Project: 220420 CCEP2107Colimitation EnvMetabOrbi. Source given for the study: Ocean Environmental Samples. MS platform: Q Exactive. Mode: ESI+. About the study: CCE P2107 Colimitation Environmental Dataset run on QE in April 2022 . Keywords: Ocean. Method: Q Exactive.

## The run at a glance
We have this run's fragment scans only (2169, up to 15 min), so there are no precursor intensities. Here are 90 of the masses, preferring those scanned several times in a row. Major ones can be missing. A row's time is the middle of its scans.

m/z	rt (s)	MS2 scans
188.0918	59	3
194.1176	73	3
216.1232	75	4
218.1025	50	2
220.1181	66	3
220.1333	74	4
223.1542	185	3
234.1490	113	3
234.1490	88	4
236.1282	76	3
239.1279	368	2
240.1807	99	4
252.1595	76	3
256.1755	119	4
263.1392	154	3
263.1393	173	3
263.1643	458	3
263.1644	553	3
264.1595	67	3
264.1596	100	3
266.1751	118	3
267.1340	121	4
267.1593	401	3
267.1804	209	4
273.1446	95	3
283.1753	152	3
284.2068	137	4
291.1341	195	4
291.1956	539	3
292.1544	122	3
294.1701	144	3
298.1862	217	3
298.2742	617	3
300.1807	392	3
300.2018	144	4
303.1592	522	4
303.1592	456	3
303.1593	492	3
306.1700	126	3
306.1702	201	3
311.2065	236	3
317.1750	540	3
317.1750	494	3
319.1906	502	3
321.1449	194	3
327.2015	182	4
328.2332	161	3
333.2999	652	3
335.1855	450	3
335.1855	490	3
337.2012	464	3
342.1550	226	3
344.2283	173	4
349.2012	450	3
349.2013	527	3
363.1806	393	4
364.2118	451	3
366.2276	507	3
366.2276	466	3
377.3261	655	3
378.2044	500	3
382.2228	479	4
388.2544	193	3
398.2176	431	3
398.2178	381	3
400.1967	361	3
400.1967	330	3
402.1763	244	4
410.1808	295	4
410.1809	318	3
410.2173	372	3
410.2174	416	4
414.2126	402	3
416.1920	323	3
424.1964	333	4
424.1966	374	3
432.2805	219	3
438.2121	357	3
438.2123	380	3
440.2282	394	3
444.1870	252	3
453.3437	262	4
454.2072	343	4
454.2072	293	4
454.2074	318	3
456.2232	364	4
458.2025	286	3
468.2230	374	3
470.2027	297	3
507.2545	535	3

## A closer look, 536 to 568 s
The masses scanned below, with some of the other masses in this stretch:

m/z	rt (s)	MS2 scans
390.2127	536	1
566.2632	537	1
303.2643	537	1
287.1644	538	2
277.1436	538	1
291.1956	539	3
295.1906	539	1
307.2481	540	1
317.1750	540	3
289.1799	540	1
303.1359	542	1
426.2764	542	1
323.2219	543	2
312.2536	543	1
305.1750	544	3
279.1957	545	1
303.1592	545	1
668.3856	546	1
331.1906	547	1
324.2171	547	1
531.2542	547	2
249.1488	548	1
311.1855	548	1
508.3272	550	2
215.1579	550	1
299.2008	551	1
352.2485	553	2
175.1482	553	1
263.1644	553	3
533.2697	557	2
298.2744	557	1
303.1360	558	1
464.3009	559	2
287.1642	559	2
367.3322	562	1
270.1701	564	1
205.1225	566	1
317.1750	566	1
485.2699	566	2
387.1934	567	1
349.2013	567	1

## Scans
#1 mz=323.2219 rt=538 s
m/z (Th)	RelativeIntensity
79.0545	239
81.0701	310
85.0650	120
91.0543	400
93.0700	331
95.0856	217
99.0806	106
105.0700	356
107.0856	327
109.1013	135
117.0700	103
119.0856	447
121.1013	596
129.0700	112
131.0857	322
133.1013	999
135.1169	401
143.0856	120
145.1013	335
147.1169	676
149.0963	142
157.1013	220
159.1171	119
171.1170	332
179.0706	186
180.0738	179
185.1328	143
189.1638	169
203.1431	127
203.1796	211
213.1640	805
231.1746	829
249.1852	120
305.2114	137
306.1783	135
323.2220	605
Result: Composition C19H31O4+; not identified further. (p = 1.00).
Fragment ions: 323.2220 C19H31O4+ precursor; 305.2114 C19H29O3+; 249.1852 C16H25O2+; 231.1746 C16H23O+; 213.1640 C16H21+; 203.1796 C15H23+; 203.1431 C14H19O+; 189.1638 C14H21+; 179.0706 C10H11O3+; 171.1170 C13H15+; 159.1171 C12H15+; 157.1013 C12H13+; 149.0963 C10H13O+; 147.1169 C11H15+; 143.0856 C11H11+; 135.1169 C10H15+; 131.0857 C10H11+; 129.0700 C10H9+; 119.0856 C9H11+; 117.0700 C9H9+; 109.1013 C8H13+; 107.0856 C8H11+; 105.0700 C8H9+; 99.0806 C6H11O+; 95.0856 C7H11+; 93.0700 C7H9+; 91.0543 C7H7+; 85.0650 C5H9O+; 81.0701 C6H9+; 79.0545 C6H7+

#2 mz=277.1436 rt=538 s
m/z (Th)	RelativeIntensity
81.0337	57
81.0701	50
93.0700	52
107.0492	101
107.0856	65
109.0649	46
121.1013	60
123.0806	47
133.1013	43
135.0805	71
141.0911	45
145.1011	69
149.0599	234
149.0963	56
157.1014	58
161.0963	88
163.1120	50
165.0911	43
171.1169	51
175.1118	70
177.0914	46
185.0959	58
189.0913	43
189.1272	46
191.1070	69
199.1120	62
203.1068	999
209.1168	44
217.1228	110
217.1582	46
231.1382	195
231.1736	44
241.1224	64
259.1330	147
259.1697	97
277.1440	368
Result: Composition C16H21O4+; not identified further. (p = 1.00).
Fragment ions: 277.1440 C16H21O4+ precursor; 259.1330 C16H19O3+; 241.1224 C16H17O2+; 231.1382 C15H19O2+; 217.1228 C14H17O2+; 209.1168 C12H17O3+; 203.1068 C13H15O2+; 199.1120 C14H15O+; 191.1070 C12H15O2+; 189.1272 C13H17O+; 189.0913 C12H13O2+; 185.0959 C13H13O+; 177.0914 C11H13O2+; 175.1118 C12H15O+; 171.1169 C13H15+; 165.0911 C10H13O2+; 163.1120 C11H15O+; 161.0963 C11H13O+; 157.1014 C12H13+; 149.0963 C10H13O+; 149.0599 C9H9O2+; 141.0911 C8H13O2+; 135.0805 C9H11O+; 123.0806 C8H11O+; 109.0649 C7H9O+; 107.0856 C8H11+; 107.0492 C7H7O+; 93.0700 C7H9+; 81.0701 C6H9+; 81.0337 C5H5O+

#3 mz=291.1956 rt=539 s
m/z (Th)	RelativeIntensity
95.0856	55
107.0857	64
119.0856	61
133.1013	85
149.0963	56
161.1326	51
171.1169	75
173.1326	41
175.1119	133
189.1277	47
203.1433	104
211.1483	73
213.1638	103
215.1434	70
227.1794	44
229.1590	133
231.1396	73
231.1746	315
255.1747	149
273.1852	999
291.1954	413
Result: C18H27O3+; most likely C18H26O3 as [M+H]+. No structure assigned. (p = 0.97).
Fragment ions: 291.1954 C18H27O3+ precursor; 273.1852 C18H25O2+; 255.1747 C18H23O+; 231.1746 C16H23O+; 229.1590 C16H21O+; 227.1794 C17H23+; 215.1434 C15H19O+; 213.1638 C16H21+; 211.1483 C16H19+; 203.1433 C14H19O+; 189.1277 C13H17O+; 175.1119 C12H15O+; 173.1326 C13H17+; 171.1169 C13H15+; 161.1326 C12H17+; 149.0963 C10H13O+; 119.0856 C9H11+; 107.0857 C8H11+; 95.0856 C7H11+

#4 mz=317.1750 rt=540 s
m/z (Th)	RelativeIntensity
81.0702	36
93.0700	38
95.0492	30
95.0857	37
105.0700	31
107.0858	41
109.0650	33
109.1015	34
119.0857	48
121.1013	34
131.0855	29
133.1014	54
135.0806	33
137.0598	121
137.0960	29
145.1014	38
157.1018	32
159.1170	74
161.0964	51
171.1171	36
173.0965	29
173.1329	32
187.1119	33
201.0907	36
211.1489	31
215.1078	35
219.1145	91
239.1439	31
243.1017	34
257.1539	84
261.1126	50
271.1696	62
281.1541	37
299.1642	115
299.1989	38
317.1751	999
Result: Composition C19H25O4+; not identified further. (p = 1.00).
Fragment ions: 317.1751 C19H25O4+ precursor; 299.1642 C19H23O3+; 281.1541 C19H21O2+; 271.1696 C18H23O2+; 261.1126 C15H17O4+; 257.1539 C17H21O2+; 243.1017 C15H15O3+; 239.1439 C17H19O+; 215.1078 C14H15O2+; 211.1489 C16H19+; 201.0907 C13H13O2+; 187.1119 C13H15O+; 173.1329 C13H17+; 173.0965 C12H13O+; 171.1171 C13H15+; 161.0964 C11H13O+; 159.1170 C12H15+; 157.1018 C12H13+; 137.0960 C9H13O+; 137.0598 C8H9O2+; 135.0806 C9H11O+; 131.0855 C10H11+; 119.0857 C9H11+; 109.1015 C8H13+; 109.0650 C7H9O+; 107.0858 C8H11+; 105.0700 C8H9+; 95.0857 C7H11+; 95.0492 C6H7O+; 93.0700 C7H9+; 81.0702 C6H9+

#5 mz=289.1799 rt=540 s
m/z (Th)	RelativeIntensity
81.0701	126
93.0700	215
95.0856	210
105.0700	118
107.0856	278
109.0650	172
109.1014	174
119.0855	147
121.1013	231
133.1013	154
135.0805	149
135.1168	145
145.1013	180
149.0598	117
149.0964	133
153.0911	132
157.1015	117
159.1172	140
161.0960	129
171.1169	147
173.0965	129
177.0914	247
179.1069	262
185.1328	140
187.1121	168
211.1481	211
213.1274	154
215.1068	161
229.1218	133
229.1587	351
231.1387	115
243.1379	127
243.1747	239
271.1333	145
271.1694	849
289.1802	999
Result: Composition C18H25O3+; not identified further. (p = 0.99).
Fragment ions: 289.1802 C18H25O3+ precursor; 271.1694 C18H23O2+; 243.1747 C17H23O+; 243.1379 C16H19O2+; 231.1387 C15H19O2+; 229.1587 C16H21O+; 229.1218 C15H17O2+; 215.1068 C14H15O2+; 213.1274 C15H17O+; 211.1481 C16H19+; 187.1121 C13H15O+; 185.1328 C14H17+; 179.1069 C11H15O2+; 177.0914 C11H13O2+; 173.0965 C12H13O+; 171.1169 C13H15+; 161.0960 C11H13O+; 159.1172 C12H15+; 157.1015 C12H13+; 153.0911 C9H13O2+; 149.0964 C10H13O+; 149.0598 C9H9O2+; 135.1168 C10H15+; 135.0805 C9H11O+; 119.0855 C9H11+; 109.1014 C8H13+; 109.0650 C7H9O+; 107.0856 C8H11+; 105.0700 C8H9+; 95.0856 C7H11+; 93.0700 C7H9+; 81.0701 C6H9+

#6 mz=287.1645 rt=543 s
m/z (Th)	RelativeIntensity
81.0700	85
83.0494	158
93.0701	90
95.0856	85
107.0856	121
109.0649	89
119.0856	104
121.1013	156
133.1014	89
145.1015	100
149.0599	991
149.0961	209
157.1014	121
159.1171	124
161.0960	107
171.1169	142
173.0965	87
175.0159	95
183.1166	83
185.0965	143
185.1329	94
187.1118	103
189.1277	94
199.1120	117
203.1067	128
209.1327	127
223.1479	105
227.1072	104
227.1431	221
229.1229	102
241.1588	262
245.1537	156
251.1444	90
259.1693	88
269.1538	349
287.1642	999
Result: Composition C18H23O3+; not identified further. (p = 1.00).
Fragment ions: 287.1642 C18H23O3+ precursor; 269.1538 C18H21O2+; 259.1693 C17H23O2+; 245.1537 C16H21O2+; 241.1588 C17H21O+; 229.1229 C15H17O2+; 227.1431 C16H19O+; 227.1072 C15H15O2+; 223.1479 C17H19+; 209.1327 C16H17+; 203.1067 C13H15O2+; 199.1120 C14H15O+; 189.1277 C13H17O+; 187.1118 C13H15O+; 185.1329 C14H17+; 185.0965 C13H13O+; 183.1166 C14H15+; 173.0965 C12H13O+; 171.1169 C13H15+; 161.0960 C11H13O+; 159.1171 C12H15+; 157.1014 C12H13+; 149.0961 C10H13O+; 149.0599 C9H9O2+; 119.0856 C9H11+; 109.0649 C7H9O+; 107.0856 C8H11+; 95.0856 C7H11+; 93.0701 C7H9+; 83.0494 C5H7O+; 81.0700 C6H9+

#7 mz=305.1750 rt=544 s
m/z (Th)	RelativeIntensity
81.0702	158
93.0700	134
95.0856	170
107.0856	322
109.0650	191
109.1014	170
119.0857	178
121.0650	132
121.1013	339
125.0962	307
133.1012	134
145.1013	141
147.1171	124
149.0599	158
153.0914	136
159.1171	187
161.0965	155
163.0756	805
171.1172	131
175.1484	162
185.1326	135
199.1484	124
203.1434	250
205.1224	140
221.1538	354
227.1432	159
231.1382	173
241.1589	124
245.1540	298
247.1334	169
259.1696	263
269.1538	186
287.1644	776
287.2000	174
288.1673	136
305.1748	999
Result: Composition C18H25O4+; not identified further. (p = 1.00).
Fragment ions: 305.1748 C18H25O4+ precursor; 287.1644 C18H23O3+; 269.1538 C18H21O2+; 259.1696 C17H23O2+; 247.1334 C15H19O3+; 245.1540 C16H21O2+; 241.1589 C17H21O+; 231.1382 C15H19O2+; 227.1432 C16H19O+; 221.1538 C14H21O2+; 205.1224 C13H17O2+; 203.1434 C14H19O+; 199.1484 C15H19+; 185.1326 C14H17+; 175.1484 C13H19+; 171.1172 C13H15+; 163.0756 C10H11O2+; 161.0965 C11H13O+; 159.1171 C12H15+; 153.0914 C9H13O2+; 149.0599 C9H9O2+; 147.1171 C11H15+; 125.0962 C8H13O+; 121.0650 C8H9O+; 119.0857 C9H11+; 109.1014 C8H13+; 109.0650 C7H9O+; 107.0856 C8H11+; 95.0856 C7H11+; 93.0700 C7H9+; 81.0702 C6H9+

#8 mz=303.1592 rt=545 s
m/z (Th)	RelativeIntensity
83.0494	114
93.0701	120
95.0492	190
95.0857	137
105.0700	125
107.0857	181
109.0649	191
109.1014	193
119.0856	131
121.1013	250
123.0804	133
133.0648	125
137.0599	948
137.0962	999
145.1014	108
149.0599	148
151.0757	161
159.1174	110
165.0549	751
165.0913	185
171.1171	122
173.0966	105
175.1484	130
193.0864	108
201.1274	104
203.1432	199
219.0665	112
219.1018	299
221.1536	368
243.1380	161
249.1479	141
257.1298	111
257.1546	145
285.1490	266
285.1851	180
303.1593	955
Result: Composition C18H23O4+; not identified further. (p = 0.99).
Fragment ions: 303.1593 C18H23O4+ precursor; 285.1490 C18H21O3+; 257.1546 C17H21O2+; 249.1479 C15H21O3+; 243.1380 C16H19O2+; 221.1536 C14H21O2+; 219.1018 C13H15O3+; 203.1432 C14H19O+; 201.1274 C14H17O+; 193.0864 C11H13O3+; 175.1484 C13H19+; 173.0966 C12H13O+; 171.1171 C13H15+; 165.0913 C10H13O2+; 165.0549 C9H9O3+; 159.1174 C12H15+; 151.0757 C9H11O2+; 149.0599 C9H9O2+; 137.0962 C9H13O+; 137.0599 C8H9O2+; 133.0648 C9H9O+; 123.0804 C8H11O+; 119.0856 C9H11+; 109.1014 C8H13+; 109.0649 C7H9O+; 107.0857 C8H11+; 105.0700 C8H9+; 95.0857 C7H11+; 95.0492 C6H7O+; 93.0701 C7H9+; 83.0494 C5H7O+

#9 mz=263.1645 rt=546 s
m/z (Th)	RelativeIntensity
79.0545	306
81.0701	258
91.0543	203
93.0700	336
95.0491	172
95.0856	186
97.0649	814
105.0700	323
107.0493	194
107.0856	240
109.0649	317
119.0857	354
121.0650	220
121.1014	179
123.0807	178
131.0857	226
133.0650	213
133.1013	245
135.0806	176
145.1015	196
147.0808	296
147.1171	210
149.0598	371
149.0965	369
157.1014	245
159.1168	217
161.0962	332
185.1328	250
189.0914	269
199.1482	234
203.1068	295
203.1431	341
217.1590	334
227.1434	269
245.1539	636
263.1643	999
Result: Composition C16H23O3+; not identified further. (p = 1.00).
Fragment ions: 263.1643 C16H23O3+ precursor; 245.1539 C16H21O2+; 227.1434 C16H19O+; 217.1590 C15H21O+; 203.1431 C14H19O+; 203.1068 C13H15O2+; 199.1482 C15H19+; 189.0914 C12H13O2+; 185.1328 C14H17+; 161.0962 C11H13O+; 159.1168 C12H15+; 157.1014 C12H13+; 149.0965 C10H13O+; 149.0598 C9H9O2+; 147.1171 C11H15+; 147.0808 C10H11O+; 135.0806 C9H11O+; 133.0650 C9H9O+; 131.0857 C10H11+; 123.0807 C8H11O+; 121.0650 C8H9O+; 119.0857 C9H11+; 109.0649 C7H9O+; 107.0856 C8H11+; 107.0493 C7H7O+; 105.0700 C8H9+; 97.0649 C6H9O+; 95.0856 C7H11+; 95.0491 C6H7O+; 93.0700 C7H9+; 91.0543 C7H7+; 81.0701 C6H9+; 79.0545 C6H7+

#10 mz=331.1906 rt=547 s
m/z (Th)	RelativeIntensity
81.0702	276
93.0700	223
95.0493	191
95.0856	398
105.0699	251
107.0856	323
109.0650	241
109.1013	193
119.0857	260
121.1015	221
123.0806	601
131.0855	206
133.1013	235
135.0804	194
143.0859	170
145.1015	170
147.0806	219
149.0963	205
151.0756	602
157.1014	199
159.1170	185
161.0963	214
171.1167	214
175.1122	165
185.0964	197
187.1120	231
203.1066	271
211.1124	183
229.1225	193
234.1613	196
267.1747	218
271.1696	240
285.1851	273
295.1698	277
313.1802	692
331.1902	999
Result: Composition C20H27O4+; not identified further. (p = 1.00).
Fragment ions: 331.1902 C20H27O4+ precursor; 313.1802 C20H25O3+; 295.1698 C20H23O2+; 285.1851 C19H25O2+; 271.1696 C18H23O2+; 267.1747 C19H23O+; 234.1613 C15H22O2+•; 229.1225 C15H17O2+; 211.1124 C15H15O+; 203.1066 C13H15O2+; 187.1120 C13H15O+; 185.0964 C13H13O+; 175.1122 C12H15O+; 171.1167 C13H15+; 161.0963 C11H13O+; 159.1170 C12H15+; 157.1014 C12H13+; 151.0756 C9H11O2+; 149.0963 C10H13O+; 147.0806 C10H11O+; 143.0859 C11H11+; 135.0804 C9H11O+; 131.0855 C10H11+; 123.0806 C8H11O+; 119.0857 C9H11+; 109.1013 C8H13+; 109.0650 C7H9O+; 107.0856 C8H11+; 105.0699 C8H9+; 95.0856 C7H11+; 95.0493 C6H7O+; 93.0700 C7H9+; 81.0702 C6H9+

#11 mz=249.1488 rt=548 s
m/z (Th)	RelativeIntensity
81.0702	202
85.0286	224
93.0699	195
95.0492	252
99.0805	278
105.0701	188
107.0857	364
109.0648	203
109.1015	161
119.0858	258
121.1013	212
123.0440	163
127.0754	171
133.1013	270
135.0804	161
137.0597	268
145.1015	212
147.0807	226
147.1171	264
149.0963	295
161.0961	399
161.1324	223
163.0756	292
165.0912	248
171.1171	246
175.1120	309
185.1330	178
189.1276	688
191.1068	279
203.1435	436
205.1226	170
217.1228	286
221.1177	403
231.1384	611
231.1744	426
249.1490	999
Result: Composition C15H21O3+; not identified further. (p = 1.00).
Fragment ions: 249.1490 C15H21O3+ precursor; 231.1384 C15H19O2+; 221.1177 C13H17O3+; 217.1228 C14H17O2+; 205.1226 C13H17O2+; 203.1435 C14H19O+; 191.1068 C12H15O2+; 189.1276 C13H17O+; 185.1330 C14H17+; 175.1120 C12H15O+; 171.1171 C13H15+; 165.0912 C10H13O2+; 163.0756 C10H11O2+; 161.1324 C12H17+; 161.0961 C11H13O+; 149.0963 C10H13O+; 147.1171 C11H15+; 147.0807 C10H11O+; 137.0597 C8H9O2+; 135.0804 C9H11O+; 127.0754 C7H11O2+; 123.0440 C7H7O2+; 119.0858 C9H11+; 109.1015 C8H13+; 109.0648 C7H9O+; 107.0857 C8H11+; 105.0701 C8H9+; 99.0805 C6H11O+; 95.0492 C6H7O+; 93.0699 C7H9+; 85.0286 C4H5O2+; 81.0702 C6H9+

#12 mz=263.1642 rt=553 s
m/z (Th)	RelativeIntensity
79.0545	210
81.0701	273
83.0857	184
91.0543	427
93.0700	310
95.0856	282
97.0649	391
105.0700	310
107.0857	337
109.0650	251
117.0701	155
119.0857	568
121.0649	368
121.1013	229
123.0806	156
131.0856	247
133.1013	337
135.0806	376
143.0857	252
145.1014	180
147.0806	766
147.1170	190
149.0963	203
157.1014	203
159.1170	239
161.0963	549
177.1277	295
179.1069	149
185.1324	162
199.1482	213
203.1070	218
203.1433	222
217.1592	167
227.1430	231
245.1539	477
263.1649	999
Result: Composition C16H23O3+; not identified further. (p = 1.00).
Fragment ions: 263.1649 C16H23O3+ precursor; 245.1539 C16H21O2+; 227.1430 C16H19O+; 217.1592 C15H21O+; 203.1433 C14H19O+; 203.1070 C13H15O2+; 199.1482 C15H19+; 185.1324 C14H17+; 179.1069 C11H15O2+; 177.1277 C12H17O+; 161.0963 C11H13O+; 159.1170 C12H15+; 157.1014 C12H13+; 149.0963 C10H13O+; 147.1170 C11H15+; 147.0806 C10H11O+; 143.0857 C11H11+; 135.0806 C9H11O+; 131.0856 C10H11+; 123.0806 C8H11O+; 121.0649 C8H9O+; 119.0857 C9H11+; 117.0701 C9H9+; 109.0650 C7H9O+; 107.0857 C8H11+; 105.0700 C8H9+; 97.0649 C6H9O+; 95.0856 C7H11+; 93.0700 C7H9+; 91.0543 C7H7+; 83.0857 C6H11+; 81.0701 C6H9+; 79.0545 C6H7+

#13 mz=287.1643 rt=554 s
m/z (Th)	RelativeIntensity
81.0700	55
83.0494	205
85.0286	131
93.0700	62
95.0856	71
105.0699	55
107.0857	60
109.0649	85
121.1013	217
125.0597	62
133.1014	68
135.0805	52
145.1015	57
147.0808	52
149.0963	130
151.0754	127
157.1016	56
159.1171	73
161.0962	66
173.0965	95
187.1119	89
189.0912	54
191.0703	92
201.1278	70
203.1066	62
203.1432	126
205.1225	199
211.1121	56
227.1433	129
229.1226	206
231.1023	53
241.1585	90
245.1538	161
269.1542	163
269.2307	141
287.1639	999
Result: Composition C18H23O3+; not identified further. (p = 0.99).
Fragment ions: 287.1639 C18H23O3+ precursor; 269.1542 C18H21O2+; 245.1538 C16H21O2+; 241.1585 C17H21O+; 231.1023 C14H15O3+; 229.1226 C15H17O2+; 227.1433 C16H19O+; 211.1121 C15H15O+; 205.1225 C13H17O2+; 203.1432 C14H19O+; 203.1066 C13H15O2+; 201.1278 C14H17O+; 191.0703 C11H11O3+; 189.0912 C12H13O2+; 187.1119 C13H15O+; 173.0965 C12H13O+; 161.0962 C11H13O+; 159.1171 C12H15+; 157.1016 C12H13+; 151.0754 C9H11O2+; 149.0963 C10H13O+; 147.0808 C10H11O+; 135.0805 C9H11O+; 125.0597 C7H9O2+; 109.0649 C7H9O+; 107.0857 C8H11+; 105.0699 C8H9+; 95.0856 C7H11+; 93.0700 C7H9+; 85.0286 C4H5O2+; 83.0494 C5H7O+; 81.0700 C6H9+

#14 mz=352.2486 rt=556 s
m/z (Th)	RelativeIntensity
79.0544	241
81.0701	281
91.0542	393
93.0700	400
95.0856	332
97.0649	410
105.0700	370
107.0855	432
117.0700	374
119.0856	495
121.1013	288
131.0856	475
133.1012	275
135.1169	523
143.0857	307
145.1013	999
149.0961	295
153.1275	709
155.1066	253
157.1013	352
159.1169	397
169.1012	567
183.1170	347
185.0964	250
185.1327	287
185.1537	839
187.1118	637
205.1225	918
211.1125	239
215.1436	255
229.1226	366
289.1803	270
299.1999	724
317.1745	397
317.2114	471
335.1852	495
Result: C20H34NO4+; most likely C20H30O4 as [M+NH4]+. No structure assigned. (p = 0.97).
Fragment ions: 317.2114 C20H29O3+; 299.1999 C20H27O2+; 289.1803 C18H25O3+; 205.1225 C13H17O2+; 187.1118 C13H15O+; 185.1537 C11H21O2+; 185.1327 C14H17+; 185.0964 C13H13O+; 183.1170 C14H15+; 169.1012 C13H13+; 159.1169 C12H15+; 157.1013 C12H13+; 155.1066 C9H15O2+; 153.1275 C10H17O+; 149.0961 C10H13O+; 143.0857 C11H11+; 135.1169 C10H15+; 131.0856 C10H11+; 119.0856 C9H11+; 117.0700 C9H9+; 107.0855 C8H11+; 105.0700 C8H9+; 97.0649 C6H9O+; 95.0856 C7H11+; 93.0700 C7H9+; 91.0542 C7H7+; 81.0701 C6H9+; 79.0544 C6H7+

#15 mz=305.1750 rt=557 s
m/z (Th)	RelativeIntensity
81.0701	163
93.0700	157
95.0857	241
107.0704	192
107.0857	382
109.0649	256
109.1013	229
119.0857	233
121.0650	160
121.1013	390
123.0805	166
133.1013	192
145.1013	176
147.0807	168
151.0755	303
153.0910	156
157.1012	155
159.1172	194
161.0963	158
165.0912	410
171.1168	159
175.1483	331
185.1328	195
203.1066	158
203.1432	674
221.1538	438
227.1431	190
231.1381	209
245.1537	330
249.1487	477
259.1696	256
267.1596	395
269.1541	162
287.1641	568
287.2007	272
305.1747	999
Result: Composition C18H25O4+; not identified further. (p = 1.00).
Fragment ions: 305.1747 C18H25O4+ precursor; 287.1641 C18H23O3+; 269.1541 C18H21O2+; 267.1596 C15H23O4+; 259.1696 C17H23O2+; 249.1487 C15H21O3+; 245.1537 C16H21O2+; 231.1381 C15H19O2+; 227.1431 C16H19O+; 221.1538 C14H21O2+; 203.1432 C14H19O+; 203.1066 C13H15O2+; 185.1328 C14H17+; 175.1483 C13H19+; 171.1168 C13H15+; 165.0912 C10H13O2+; 161.0963 C11H13O+; 159.1172 C12H15+; 157.1012 C12H13+; 153.0910 C9H13O2+; 151.0755 C9H11O2+; 147.0807 C10H11O+; 123.0805 C8H11O+; 121.0650 C8H9O+; 119.0857 C9H11+; 109.1013 C8H13+; 109.0649 C7H9O+; 107.0857 C8H11+; 107.0704 C4H11O3+; 95.0857 C7H11+; 93.0700 C7H9+; 81.0701 C6H9+

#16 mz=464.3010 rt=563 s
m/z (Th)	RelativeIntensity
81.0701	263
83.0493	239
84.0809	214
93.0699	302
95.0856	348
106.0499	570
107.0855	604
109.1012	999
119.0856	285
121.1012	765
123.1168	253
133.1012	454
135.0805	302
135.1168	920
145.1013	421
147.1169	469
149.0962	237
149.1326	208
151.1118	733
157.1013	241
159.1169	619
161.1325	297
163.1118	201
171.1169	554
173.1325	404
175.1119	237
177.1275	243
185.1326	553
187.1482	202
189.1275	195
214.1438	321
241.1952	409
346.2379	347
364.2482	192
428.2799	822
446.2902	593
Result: Composition C26H42NO6+; not identified further. (p = 1.00).
Fragment ions: 446.2902 C26H40NO5+; 428.2799 C26H38NO4+; 364.2482 C21H34NO4+; 346.2379 C21H32NO3+; 241.1952 C18H25+; 214.1438 C11H20NO3+; 189.1275 C13H17O+; 187.1482 C14H19+; 185.1326 C14H17+; 177.1275 C12H17O+; 175.1119 C12H15O+; 173.1325 C13H17+; 171.1169 C13H15+; 163.1118 C11H15O+; 161.1325 C12H17+; 159.1169 C12H15+; 157.1013 C12H13+; 151.1118 C10H15O+; 149.1326 C11H17+; 149.0962 C10H13O+; 147.1169 C11H15+; 135.1168 C10H15+; 135.0805 C9H11O+; 123.1168 C9H15+; 119.0856 C9H11+; 109.1012 C8H13+; 107.0855 C8H11+; 106.0499 C3H8NO3+; 95.0856 C7H11+; 93.0699 C7H9+; 84.0809 C5H10N+; 83.0493 C5H7O+; 81.0701 C6H9+

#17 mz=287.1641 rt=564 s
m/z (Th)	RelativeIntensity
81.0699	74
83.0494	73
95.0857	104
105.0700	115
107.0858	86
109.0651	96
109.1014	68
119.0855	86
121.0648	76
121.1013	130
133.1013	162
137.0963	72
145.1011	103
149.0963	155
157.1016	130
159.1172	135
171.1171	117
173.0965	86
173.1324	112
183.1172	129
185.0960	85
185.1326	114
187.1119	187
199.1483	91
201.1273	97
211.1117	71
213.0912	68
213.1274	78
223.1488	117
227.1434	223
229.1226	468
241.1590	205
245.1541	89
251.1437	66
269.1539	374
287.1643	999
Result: Composition C18H23O3+; not identified further. (p = 1.00).
Fragment ions: 287.1643 C18H23O3+ precursor; 269.1539 C18H21O2+; 251.1437 C18H19O+; 245.1541 C16H21O2+; 241.1590 C17H21O+; 229.1226 C15H17O2+; 227.1434 C16H19O+; 223.1488 C17H19+; 213.1274 C15H17O+; 213.0912 C14H13O2+; 211.1117 C15H15O+; 201.1273 C14H17O+; 199.1483 C15H19+; 187.1119 C13H15O+; 185.1326 C14H17+; 185.0960 C13H13O+; 183.1172 C14H15+; 173.1324 C13H17+; 173.0965 C12H13O+; 171.1171 C13H15+; 159.1172 C12H15+; 157.1016 C12H13+; 149.0963 C10H13O+; 137.0963 C9H13O+; 121.0648 C8H9O+; 119.0855 C9H11+; 109.1014 C8H13+; 109.0651 C7H9O+; 107.0858 C8H11+; 105.0700 C8H9+; 95.0857 C7H11+; 83.0494 C5H7O+; 81.0699 C6H9+

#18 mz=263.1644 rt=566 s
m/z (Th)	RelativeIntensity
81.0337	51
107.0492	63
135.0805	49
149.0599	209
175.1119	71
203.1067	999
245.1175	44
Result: Composition C16H23O3+; not identified further. (p = 1.00).
Fragment ions: 203.1067 C13H15O2+; 175.1119 C12H15O+; 149.0599 C9H9O2+; 135.0805 C9H11O+; 107.0492 C7H7O+; 81.0337 C5H5O+

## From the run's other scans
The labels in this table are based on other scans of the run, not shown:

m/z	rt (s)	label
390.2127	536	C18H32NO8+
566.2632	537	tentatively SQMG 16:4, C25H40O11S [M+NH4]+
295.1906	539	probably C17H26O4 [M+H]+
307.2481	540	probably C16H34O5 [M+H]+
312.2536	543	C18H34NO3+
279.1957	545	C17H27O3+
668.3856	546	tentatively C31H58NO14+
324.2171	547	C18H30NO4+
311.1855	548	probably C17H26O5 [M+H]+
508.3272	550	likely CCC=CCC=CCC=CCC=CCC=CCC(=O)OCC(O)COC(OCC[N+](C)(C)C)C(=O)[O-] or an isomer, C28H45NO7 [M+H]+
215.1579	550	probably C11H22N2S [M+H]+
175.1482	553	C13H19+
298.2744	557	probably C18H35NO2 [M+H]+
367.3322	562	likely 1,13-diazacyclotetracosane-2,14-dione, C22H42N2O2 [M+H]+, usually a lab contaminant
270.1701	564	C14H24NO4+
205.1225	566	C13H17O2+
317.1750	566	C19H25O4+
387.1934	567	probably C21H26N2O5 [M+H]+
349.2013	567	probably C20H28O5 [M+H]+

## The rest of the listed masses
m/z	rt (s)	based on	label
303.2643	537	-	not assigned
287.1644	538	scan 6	C18H23O3+
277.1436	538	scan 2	C16H21O4+
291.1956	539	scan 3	probably C18H26O3 [M+H]+
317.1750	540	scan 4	C19H25O4+
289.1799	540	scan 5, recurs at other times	C18H25O3+ (perhaps background, or a peak's tail)
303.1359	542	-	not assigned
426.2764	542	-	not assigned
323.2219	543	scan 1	C19H31O4+
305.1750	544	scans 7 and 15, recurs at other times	C18H25O4+ (perhaps background, or a peak's tail)
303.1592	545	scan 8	C18H23O4+
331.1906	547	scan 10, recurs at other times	C20H27O4+ (perhaps background, or a peak's tail)
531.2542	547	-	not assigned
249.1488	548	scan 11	C15H21O3+
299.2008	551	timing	probably [M+H-2H2O]+ of the molecule that gives 352.2485 (C20H30O4)
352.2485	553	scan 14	probably C20H30O4 [M+NH4]+
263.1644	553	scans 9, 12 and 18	C16H23O3+
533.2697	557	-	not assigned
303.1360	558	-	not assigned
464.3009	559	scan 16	C26H42NO6+
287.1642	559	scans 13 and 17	C18H23O3+
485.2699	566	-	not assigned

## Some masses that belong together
- At 553 s, 2 masses probably come from one molecule, C20H30O4: 352.2485 [M+NH4]+ and 299.2008 [M+H-2H2O]+.